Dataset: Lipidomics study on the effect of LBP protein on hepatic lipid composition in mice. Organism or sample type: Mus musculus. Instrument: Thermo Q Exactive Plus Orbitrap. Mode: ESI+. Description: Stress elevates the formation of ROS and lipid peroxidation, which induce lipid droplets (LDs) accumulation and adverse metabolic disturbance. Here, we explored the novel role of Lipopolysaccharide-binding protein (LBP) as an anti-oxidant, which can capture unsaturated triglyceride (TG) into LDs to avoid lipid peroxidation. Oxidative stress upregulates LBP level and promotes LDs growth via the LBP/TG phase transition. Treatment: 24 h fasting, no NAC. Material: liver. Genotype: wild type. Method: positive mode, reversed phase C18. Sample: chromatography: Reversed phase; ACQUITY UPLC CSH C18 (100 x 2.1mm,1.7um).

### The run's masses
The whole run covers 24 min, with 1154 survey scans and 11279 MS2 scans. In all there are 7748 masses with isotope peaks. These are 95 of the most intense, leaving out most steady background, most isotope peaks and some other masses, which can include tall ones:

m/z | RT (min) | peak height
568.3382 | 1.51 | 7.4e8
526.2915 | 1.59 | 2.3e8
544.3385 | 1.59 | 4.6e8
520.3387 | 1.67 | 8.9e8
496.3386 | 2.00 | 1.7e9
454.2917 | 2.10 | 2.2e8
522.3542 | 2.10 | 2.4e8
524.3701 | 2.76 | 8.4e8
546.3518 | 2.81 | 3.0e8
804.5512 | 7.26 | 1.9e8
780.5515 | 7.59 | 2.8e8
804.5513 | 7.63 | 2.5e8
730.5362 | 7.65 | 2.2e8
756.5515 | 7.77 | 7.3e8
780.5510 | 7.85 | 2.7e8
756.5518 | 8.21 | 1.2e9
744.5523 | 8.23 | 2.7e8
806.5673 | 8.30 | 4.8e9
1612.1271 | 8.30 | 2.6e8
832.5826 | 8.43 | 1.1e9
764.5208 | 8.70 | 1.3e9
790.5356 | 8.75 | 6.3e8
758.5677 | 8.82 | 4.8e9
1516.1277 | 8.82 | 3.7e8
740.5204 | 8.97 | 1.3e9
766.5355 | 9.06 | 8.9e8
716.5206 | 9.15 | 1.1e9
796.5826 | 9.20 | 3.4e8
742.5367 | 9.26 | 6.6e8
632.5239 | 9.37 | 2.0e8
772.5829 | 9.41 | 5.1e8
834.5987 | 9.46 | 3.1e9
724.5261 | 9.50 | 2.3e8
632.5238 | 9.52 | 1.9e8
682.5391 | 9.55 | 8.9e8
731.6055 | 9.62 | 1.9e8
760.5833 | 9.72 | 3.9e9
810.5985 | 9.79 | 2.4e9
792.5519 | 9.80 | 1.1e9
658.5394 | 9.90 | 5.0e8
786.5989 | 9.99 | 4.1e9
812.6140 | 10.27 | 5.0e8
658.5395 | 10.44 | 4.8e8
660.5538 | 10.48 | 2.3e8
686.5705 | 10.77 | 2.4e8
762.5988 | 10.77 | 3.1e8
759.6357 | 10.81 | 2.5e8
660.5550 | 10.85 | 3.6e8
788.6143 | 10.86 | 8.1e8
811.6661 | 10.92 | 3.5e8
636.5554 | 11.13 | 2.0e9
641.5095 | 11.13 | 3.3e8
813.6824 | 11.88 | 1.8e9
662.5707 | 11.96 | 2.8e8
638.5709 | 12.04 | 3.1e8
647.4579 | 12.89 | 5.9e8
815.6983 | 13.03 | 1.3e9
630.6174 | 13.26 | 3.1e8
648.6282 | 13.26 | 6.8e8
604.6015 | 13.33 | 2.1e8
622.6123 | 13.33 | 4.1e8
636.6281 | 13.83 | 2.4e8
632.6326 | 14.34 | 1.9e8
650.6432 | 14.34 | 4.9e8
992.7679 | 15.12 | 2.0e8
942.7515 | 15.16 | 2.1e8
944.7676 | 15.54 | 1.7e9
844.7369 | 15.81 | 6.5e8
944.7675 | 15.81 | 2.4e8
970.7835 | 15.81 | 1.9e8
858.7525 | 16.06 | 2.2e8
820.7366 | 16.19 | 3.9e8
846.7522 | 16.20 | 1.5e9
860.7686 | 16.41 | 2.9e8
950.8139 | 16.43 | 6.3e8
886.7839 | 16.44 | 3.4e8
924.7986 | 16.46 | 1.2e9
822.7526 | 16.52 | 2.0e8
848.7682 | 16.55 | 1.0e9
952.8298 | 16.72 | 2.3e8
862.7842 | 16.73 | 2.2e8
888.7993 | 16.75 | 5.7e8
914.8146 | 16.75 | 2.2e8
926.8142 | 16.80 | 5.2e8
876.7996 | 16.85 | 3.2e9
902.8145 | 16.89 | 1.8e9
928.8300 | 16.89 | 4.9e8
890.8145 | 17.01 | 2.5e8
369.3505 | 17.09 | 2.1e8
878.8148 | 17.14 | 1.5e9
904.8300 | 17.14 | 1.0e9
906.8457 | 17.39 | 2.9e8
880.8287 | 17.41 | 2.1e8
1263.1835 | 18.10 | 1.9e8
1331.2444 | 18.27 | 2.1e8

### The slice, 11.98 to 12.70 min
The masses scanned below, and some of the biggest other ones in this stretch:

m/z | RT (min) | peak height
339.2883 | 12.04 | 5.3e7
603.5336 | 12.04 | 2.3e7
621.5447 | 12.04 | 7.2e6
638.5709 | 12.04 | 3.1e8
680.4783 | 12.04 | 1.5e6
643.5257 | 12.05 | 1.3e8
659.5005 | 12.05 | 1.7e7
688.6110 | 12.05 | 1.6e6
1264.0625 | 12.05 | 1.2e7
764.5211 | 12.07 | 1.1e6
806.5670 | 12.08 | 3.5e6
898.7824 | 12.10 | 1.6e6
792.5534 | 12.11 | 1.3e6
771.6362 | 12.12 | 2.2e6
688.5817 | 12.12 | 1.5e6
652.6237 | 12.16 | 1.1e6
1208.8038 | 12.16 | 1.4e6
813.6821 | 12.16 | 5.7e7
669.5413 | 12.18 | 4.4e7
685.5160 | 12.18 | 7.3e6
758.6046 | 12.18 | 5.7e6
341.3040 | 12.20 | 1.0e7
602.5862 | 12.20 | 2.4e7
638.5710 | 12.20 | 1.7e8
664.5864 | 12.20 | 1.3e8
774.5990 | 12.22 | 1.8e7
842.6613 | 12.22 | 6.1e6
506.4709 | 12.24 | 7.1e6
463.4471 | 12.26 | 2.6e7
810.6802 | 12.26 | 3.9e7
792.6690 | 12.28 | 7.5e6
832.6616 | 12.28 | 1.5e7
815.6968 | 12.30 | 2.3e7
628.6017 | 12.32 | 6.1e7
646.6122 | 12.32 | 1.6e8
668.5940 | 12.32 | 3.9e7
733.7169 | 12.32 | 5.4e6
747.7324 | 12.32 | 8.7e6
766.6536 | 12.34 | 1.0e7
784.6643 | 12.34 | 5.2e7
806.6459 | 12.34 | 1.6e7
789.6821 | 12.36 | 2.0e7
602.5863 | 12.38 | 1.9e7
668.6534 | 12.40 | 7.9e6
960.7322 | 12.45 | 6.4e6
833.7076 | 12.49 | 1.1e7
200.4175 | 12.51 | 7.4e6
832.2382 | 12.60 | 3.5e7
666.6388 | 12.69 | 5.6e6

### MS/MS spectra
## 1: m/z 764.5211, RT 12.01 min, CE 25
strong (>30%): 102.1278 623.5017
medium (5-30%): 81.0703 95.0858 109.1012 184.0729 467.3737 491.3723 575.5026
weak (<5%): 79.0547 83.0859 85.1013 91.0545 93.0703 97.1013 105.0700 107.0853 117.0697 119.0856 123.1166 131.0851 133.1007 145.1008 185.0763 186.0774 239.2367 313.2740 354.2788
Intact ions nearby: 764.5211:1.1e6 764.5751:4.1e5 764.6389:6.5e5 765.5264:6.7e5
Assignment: Ion formula C43H75NO8P+; adduct and structure open.

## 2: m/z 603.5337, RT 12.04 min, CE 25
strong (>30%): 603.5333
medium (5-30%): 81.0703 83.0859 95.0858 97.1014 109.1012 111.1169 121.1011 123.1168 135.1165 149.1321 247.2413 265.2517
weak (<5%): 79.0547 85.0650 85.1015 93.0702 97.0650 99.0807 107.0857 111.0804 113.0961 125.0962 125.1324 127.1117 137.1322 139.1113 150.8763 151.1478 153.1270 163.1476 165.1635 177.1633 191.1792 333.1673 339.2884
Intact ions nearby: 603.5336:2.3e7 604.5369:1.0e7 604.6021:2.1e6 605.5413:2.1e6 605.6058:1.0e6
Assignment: Ion formula C39H71O4+; adduct and structure open. Estimated probability 1.00. Likely class: Glycerolipids.
Fragment ions:
  603.5333 C39H71O4+ precursor
  339.2884 C21H39O3+
  247.2413 C18H31+
  191.1792 C14H23+
  177.1633 C13H21+
  165.1635 C12H21+
  163.1476 C12H19+
  153.1270 C10H17O+
  151.1478 C11H19+
  149.1321 C11H17+
  139.1113 C9H15O+
  137.1322 C10H17+
  135.1165 C10H15+
  125.1324 C9H17+
  125.0962 C8H13O+
  123.1168 C9H15+
  121.1011 C9H13+
  111.1169 C8H15+
  111.0804 C7H11O+
  109.1012 C8H13+
  107.0857 C8H11+
  99.0807 C6H11O+
  97.1014 C7H13+
  97.0650 C6H9O+
  95.0858 C7H11+
  93.0702 C7H9+
  85.1015 C6H13+
  85.0650 C5H9O+
  83.0859 C6H11+
  81.0703 C6H9+
  79.0547 C6H7+

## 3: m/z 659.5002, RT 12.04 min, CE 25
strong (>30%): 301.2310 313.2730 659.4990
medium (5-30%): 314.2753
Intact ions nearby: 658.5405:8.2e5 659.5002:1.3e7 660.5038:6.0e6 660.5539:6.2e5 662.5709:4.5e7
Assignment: Tentative composition C37H72O7P+. A better scan would help confirm this.

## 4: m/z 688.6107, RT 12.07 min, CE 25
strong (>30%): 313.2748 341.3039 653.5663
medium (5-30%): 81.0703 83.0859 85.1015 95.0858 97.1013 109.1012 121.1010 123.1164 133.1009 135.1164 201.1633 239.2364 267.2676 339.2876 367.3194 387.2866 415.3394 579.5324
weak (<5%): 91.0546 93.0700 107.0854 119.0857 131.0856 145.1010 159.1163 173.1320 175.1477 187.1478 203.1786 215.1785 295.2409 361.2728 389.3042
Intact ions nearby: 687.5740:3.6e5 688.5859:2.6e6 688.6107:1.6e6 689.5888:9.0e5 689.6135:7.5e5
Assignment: Low-mass fragments fit 135.1164 C10H15+, 133.1009 C10H13+, 123.1164 C9H15+, 121.1010 C9H13+, 109.1012 C8H13+, 97.1013 C7H13+, 95.0858 C7H11+, 85.1015 C6H13+, 83.0859 C6H11+, 81.0703 C6H9+. The spectrum may be mixed.

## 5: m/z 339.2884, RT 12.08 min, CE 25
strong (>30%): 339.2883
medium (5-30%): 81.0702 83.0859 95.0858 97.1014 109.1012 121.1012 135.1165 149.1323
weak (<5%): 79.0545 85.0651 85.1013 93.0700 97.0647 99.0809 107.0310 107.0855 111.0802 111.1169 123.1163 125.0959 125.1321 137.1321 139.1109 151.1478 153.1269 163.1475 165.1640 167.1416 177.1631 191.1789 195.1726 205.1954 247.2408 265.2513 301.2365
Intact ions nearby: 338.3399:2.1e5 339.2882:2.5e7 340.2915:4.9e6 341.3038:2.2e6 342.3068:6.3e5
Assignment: Ion formula C21H39O3+; adduct and structure open. Estimated probability 1.00. Likely class: Glycerolipids. Possibly formed in the source.
Fragment ions:
  339.2883 C21H39O3+ precursor
  205.1954 C15H25+
  191.1789 C14H23+
  177.1631 C13H21+
  165.1640 C12H21+
  163.1475 C12H19+
  153.1269 C10H17O+
  151.1478 C11H19+
  149.1323 C11H17+
  137.1321 C10H17+
  135.1165 C10H15+
  125.1321 C9H17+
  125.0959 C8H13O+
  123.1163 C9H15+
  121.1012 C9H13+
  111.1169 C8H15+
  111.0802 C7H11O+
  109.1012 C8H13+
  107.0855 C8H11+
  99.0809 C6H11O+
  97.1014 C7H13+
  97.0647 C6H9O+
  95.0858 C7H11+
  93.0700 C7H9+
  85.1013 C6H13+
  85.0651 C5H9O+
  83.0859 C6H11+
  81.0702 C6H9+
  79.0545 C6H7+

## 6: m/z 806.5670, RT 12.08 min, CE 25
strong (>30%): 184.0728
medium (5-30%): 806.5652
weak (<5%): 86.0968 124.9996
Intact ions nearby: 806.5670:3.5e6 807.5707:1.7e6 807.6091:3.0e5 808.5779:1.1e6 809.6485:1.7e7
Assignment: Lipid PC 38:6 (C46H80NO8P, [M+H]+); chains and positions are not fixed. Estimated probability 0.96.
Fragment ions:
  806.5652 C46H81NO8P+ precursor
  184.0728 C5H15NO4P+
  86.0968 C5H12N+

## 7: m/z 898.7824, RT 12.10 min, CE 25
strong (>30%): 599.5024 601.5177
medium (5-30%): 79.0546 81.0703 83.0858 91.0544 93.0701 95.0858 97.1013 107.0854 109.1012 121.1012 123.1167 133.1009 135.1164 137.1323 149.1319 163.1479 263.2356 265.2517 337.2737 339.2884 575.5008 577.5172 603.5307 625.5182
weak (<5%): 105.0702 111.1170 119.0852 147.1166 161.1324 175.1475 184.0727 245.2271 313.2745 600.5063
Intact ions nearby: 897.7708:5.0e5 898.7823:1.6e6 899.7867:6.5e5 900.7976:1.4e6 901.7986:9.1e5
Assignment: Level 3: TG 54:5 | C57H100O6 | [M+NH4]+.
Fragment ions:
  625.5182 C41H69O4+
  601.5177 C39H69O4+
  599.5024 C39H67O4+
  577.5172 C37H69O4+
  339.2884 C21H39O3+
  337.2737 C21H37O3+
  245.2271 C18H29+
  163.1479 C12H19+
  161.1324 C12H17+
  149.1319 C11H17+
  147.1166 C11H15+
  137.1323 C10H17+
  135.1164 C10H15+
  133.1009 C10H13+
  123.1167 C9H15+
  121.1012 C9H13+
  119.0852 C9H11+
  109.1012 C8H13+
  107.0854 C8H11+
  97.1013 C7H13+
  95.0858 C7H11+
  93.0701 C7H9+
  91.0544 C7H7+
  83.0858 C6H11+
  81.0703 C6H9+
  79.0546 C6H7+

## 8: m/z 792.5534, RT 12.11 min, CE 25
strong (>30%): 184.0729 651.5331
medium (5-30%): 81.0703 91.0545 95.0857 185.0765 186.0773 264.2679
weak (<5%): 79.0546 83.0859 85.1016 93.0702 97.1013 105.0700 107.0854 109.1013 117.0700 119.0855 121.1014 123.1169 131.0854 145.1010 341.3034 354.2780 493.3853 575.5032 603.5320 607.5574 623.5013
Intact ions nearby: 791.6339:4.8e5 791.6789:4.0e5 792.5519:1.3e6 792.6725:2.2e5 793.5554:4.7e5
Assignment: Ion formula C45H79NO8P+; adduct and structure open.

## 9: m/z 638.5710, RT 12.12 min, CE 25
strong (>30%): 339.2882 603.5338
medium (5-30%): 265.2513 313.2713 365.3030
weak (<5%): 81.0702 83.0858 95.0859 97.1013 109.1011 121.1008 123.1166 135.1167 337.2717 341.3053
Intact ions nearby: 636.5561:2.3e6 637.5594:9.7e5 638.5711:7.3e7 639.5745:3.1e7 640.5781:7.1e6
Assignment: DG 18:1_18:1, C39H72O5, [M+NH4]+; diacylglycerol by its class-specific fragments.
Fragment ions:
  603.5338 C39H71O4+ (H2O + NH3 lost)
  95.0859 C7H11+

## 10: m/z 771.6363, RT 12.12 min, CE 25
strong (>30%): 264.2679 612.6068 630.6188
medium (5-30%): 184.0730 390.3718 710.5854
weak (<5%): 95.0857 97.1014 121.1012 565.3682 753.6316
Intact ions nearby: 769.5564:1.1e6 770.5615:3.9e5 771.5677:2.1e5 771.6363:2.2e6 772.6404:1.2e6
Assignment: Ion formula C44H88N2O6P+; adduct and structure open. Estimated probability 0.99.
Fragment ions:
  710.5854 C42H81NO5P+ (C2H7NO lost)
  630.6188 C42H80NO2+
  612.6068 C42H78NO+
  390.3718 C26H48NO+
  264.2679 C18H34N+
  184.0730 C5H15NO4P+

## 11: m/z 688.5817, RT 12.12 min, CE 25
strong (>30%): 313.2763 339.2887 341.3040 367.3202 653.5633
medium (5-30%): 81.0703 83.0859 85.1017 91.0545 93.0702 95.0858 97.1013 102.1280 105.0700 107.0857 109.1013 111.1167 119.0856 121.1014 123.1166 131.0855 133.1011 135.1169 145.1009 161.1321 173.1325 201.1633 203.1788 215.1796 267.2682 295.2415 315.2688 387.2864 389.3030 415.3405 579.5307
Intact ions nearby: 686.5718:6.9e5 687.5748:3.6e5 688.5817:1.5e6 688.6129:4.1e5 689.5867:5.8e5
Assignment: Tentative composition C43H78NO5+. Estimated probability 0.80. Likely class: Glycerolipids.
Fragment ions:
  415.3405 C24H47O5+
  367.3202 C23H43O3+
  341.3040 C21H41O3+
  339.2887 C21H39O3+
  315.2688 C22H35O+
  313.2763 C22H35N+•
  295.2415 C22H31+
  267.2682 C18H35O+
  215.1796 C16H23+
  203.1788 C15H23+
  201.1633 C15H21+
  173.1325 C13H17+
  161.1321 C12H17+
  145.1009 C11H13+
  135.1169 C10H15+
  133.1011 C10H13+
  131.0855 C10H11+
  123.1166 C9H15+
  121.1014 C9H13+
  119.0856 C9H11+
  111.1167 C8H15+
  109.1013 C8H13+
  107.0857 C8H11+
  105.0700 C8H9+
  97.1013 C7H13+
  95.0858 C7H11+
  93.0702 C7H9+
  91.0545 C7H7+
  85.1017 C6H13+
  83.0859 C6H11+
  81.0703 C6H9+

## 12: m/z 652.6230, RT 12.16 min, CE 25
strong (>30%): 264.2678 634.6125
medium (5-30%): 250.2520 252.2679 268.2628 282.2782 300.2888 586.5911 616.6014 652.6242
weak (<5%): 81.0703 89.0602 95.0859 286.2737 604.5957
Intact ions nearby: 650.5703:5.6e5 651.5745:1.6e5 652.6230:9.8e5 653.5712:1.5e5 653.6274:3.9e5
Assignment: Ion formula C41H82NO4+; adduct and structure open. Estimated probability 0.96. Likely class: Sphingolipids.
Fragment ions:
  652.6242 C41H82NO4+ precursor
  634.6125 C41H80NO3+ (H2O lost)
  616.6014 C41H78NO2+ (2 H2O lost)
  586.5911 C40H76NO+
  300.2888 C18H38NO2+
  286.2737 C17H36NO2+
  268.2628 C17H34NO+
  264.2678 C18H34N+
  252.2679 C17H34N+

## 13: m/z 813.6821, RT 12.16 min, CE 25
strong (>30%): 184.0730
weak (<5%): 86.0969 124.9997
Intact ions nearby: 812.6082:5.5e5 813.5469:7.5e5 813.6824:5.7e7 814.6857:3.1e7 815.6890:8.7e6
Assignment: Likely formula C47H93N2O6P ([M+H]+, ion C47H94N2O6P+). Estimated probability 0.99. Likely class: Sphingolipids.
Fragment ions:
  184.0730 C5H15NO4P+

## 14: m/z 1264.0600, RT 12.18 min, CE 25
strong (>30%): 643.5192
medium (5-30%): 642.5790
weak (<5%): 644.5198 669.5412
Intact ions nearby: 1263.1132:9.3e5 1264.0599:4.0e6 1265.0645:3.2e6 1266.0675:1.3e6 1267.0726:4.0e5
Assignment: Elutes with scan 9, and together they fit one molecule, C39H72O5, as [M+NH4]+ there and [2M+Na]+ here. So this ion is probably C78H144NaO10+.

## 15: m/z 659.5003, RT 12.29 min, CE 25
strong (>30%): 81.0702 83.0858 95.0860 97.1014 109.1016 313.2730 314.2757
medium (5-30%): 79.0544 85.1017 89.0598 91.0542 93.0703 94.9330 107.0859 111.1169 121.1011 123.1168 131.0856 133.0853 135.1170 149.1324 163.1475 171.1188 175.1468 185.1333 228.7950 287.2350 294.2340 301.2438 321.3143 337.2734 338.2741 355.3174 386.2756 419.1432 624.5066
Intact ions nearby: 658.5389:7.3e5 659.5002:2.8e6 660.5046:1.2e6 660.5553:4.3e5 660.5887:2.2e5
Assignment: Appears at about the same time as scan 9, and together they fit one molecule, C39H72O5, as [M+NH4]+ there and [M+K]+ here. The ion is then C39H72KO5+.
Fragment ions:
  337.2734 C21H37O3+
  321.3143 C22H41O+
  313.2730 C19H37O3+
  294.2340 C22H30+•
  185.1333 C14H17+
  163.1475 C12H19+
  149.1324 C11H17+
  135.1170 C10H15+
  131.0856 C10H11+
  123.1168 C9H15+
  121.1011 C9H13+
  111.1169 C8H15+
  109.1016 C8H13+
  107.0859 C8H11+
  97.1014 C7H13+
  95.0860 C7H11+
  93.0703 C7H9+
  91.0542 C7H7+
  85.1017 C6H13+
  83.0858 C6H11+
  81.0702 C6H9+
  79.0544 C6H7+

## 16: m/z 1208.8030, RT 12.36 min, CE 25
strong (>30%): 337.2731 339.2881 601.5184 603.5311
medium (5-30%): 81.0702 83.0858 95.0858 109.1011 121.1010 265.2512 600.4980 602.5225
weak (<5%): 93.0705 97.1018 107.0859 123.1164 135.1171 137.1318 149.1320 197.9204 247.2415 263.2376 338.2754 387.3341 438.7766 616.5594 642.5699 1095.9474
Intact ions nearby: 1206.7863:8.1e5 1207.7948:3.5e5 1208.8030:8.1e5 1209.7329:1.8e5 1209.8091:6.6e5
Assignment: Tentative composition C63H120NO16P2+.

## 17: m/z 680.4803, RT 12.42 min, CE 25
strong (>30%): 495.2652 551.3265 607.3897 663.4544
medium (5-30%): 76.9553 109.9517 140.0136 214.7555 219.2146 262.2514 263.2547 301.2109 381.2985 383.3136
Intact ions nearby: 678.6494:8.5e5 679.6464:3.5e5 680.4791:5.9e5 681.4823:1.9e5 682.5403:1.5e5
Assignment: Tentative composition C42H67NO4P+. This ion alone may not settle the call. Estimated probability 0.89.
Fragment ions:
  663.4544 C42H64O4P+ (NH3 lost)
  607.3897 C38H56O4P+ (C4H11N lost)
  495.2652 C30H40O4P+

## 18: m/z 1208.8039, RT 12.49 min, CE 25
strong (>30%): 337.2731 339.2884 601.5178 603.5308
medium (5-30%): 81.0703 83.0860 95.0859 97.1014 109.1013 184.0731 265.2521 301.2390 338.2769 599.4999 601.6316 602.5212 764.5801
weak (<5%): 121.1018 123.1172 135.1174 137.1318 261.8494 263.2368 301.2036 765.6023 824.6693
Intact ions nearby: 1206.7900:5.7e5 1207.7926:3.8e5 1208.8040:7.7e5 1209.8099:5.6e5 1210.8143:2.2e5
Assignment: Tentative composition C63H120NO16P2+. Some main peaks are unassigned, so the spectrum may be mixed.

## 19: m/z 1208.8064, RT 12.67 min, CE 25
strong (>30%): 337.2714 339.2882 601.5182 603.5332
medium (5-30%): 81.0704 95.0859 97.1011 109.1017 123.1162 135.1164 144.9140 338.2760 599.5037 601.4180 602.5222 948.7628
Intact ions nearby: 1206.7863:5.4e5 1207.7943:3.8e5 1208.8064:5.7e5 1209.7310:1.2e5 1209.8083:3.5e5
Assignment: Tentative composition C63H120NO16P2+. Some main peaks are unassigned, so the spectrum may be mixed.

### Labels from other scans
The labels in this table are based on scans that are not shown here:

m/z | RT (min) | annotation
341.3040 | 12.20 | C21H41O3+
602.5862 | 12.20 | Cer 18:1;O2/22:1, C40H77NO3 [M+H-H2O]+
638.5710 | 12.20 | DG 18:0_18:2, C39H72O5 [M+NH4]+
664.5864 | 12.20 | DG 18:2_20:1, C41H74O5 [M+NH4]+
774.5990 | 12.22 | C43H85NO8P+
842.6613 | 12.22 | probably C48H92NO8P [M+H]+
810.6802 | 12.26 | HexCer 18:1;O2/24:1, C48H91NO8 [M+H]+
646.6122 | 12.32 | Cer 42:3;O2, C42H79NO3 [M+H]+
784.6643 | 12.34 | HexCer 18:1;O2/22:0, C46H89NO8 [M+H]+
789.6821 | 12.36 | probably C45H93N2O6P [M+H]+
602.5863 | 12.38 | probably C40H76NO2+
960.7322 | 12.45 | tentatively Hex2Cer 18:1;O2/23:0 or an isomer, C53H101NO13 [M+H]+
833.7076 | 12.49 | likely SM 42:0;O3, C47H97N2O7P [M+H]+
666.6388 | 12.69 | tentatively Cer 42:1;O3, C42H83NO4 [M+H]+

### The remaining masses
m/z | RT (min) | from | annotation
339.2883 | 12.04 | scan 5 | C21H39O3+
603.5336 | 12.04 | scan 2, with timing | probably [M+H-H2O]+ of the molecule that gives 638.5709 (DG 18:1_18:1)
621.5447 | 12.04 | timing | probably [M+H]+ of the molecule that gives 638.5709 (DG 18:1_18:1)
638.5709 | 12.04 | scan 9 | DG 18:1_18:1, C39H72O5 [M+NH4]+
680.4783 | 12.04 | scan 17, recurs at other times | tentatively C42H67NO4P+ (perhaps background, or a peak's tail)
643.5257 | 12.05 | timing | probably [M+Na]+ of the molecule that gives 638.5709 (DG 18:1_18:1)
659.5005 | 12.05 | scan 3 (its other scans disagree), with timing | tentatively C37H72O7P+, though it may just be [M+K]+ of the molecule that gives 638.5709 (DG 18:1_18:1)
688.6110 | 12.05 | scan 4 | not assigned
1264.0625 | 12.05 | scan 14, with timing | probably [2M+Na]+ of the molecule that gives 638.5709 (DG 18:1_18:1)
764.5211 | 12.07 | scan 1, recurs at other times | probably C43H75NO8P+ (perhaps background, or a peak's tail)
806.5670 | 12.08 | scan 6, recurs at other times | PC 38:6, C46H80NO8P [M+H]+ (perhaps background, or a peak's tail)
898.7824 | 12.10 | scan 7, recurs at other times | TG 54:5, C57H100O6 [M+NH4]+ (perhaps background, or a peak's tail)
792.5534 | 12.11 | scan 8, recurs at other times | probably C45H79NO8P+ (perhaps background, or a peak's tail)
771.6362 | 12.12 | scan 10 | C44H88N2O6P+
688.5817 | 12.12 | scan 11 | tentatively C43H78NO5+
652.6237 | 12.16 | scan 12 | C41H82NO4+
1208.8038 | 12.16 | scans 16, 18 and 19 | tentatively C63H120NO16P2+
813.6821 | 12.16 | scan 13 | probably C47H93N2O6P [M+H]+
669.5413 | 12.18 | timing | probably [M+Na]+ of the molecule that gives 664.5864 (DG 18:2_20:1)
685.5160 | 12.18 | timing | probably [M+K]+ of the molecule that gives 664.5864 (DG 18:2_20:1)
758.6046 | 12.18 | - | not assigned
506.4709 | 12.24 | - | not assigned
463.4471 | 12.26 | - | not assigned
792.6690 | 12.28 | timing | probably [M+H-H2O]+ of the molecule that gives 810.6802 (HexCer 18:1;O2/24:1)
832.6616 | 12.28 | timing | probably [M+Na]+ of the molecule that gives 810.6802 (HexCer 18:1;O2/24:1)
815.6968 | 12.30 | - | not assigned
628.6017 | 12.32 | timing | probably [M+H-H2O]+ of the molecule that gives 646.6122 (Cer 42:3;O2)
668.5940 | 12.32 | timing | probably [M+Na]+ of the molecule that gives 646.6122 (Cer 42:3;O2)
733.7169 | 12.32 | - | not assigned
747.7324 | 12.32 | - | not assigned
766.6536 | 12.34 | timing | probably [M+H-H2O]+ of the molecule that gives 784.6643 (HexCer 18:1;O2/22:0)
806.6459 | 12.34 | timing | probably [M+Na]+ of the molecule that gives 784.6643 (HexCer 18:1;O2/22:0)
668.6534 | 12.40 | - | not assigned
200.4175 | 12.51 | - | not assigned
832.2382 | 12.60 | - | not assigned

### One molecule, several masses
- At 12.04 min, 5 masses probably come from one molecule, DG 18:1_18:1 (C39H72O5): 638.5709 [M+NH4]+, 621.5447 [M+H]+, 643.5257 [M+Na]+, 603.5336 [M+H-H2O]+ and 1264.0625 [2M+Na]+.
- At 12.20 min, 3 masses probably come from one molecule, DG 18:2_20:1 (C41H74O5): 664.5864 [M+NH4]+, 669.5413 [M+Na]+ and 685.5160 [M+K]+.
- At 12.26 min, 3 masses probably come from one molecule, HexCer 18:1;O2/24:1 (C48H91NO8): 810.6802 [M+H]+, 832.6616 [M+Na]+ and 792.6690 [M+H-H2O]+.
- At 12.32 min, 3 masses probably come from one molecule, Cer 42:3;O2 (C42H79NO3): 646.6122 [M+H]+, 668.5940 [M+Na]+ and 628.6017 [M+H-H2O]+.
- At 12.34 min, 3 masses probably come from one molecule, HexCer 18:1;O2/22:0 (C46H89NO8): 784.6643 [M+H]+, 806.6459 [M+Na]+ and 766.6536 [M+H-H2O]+.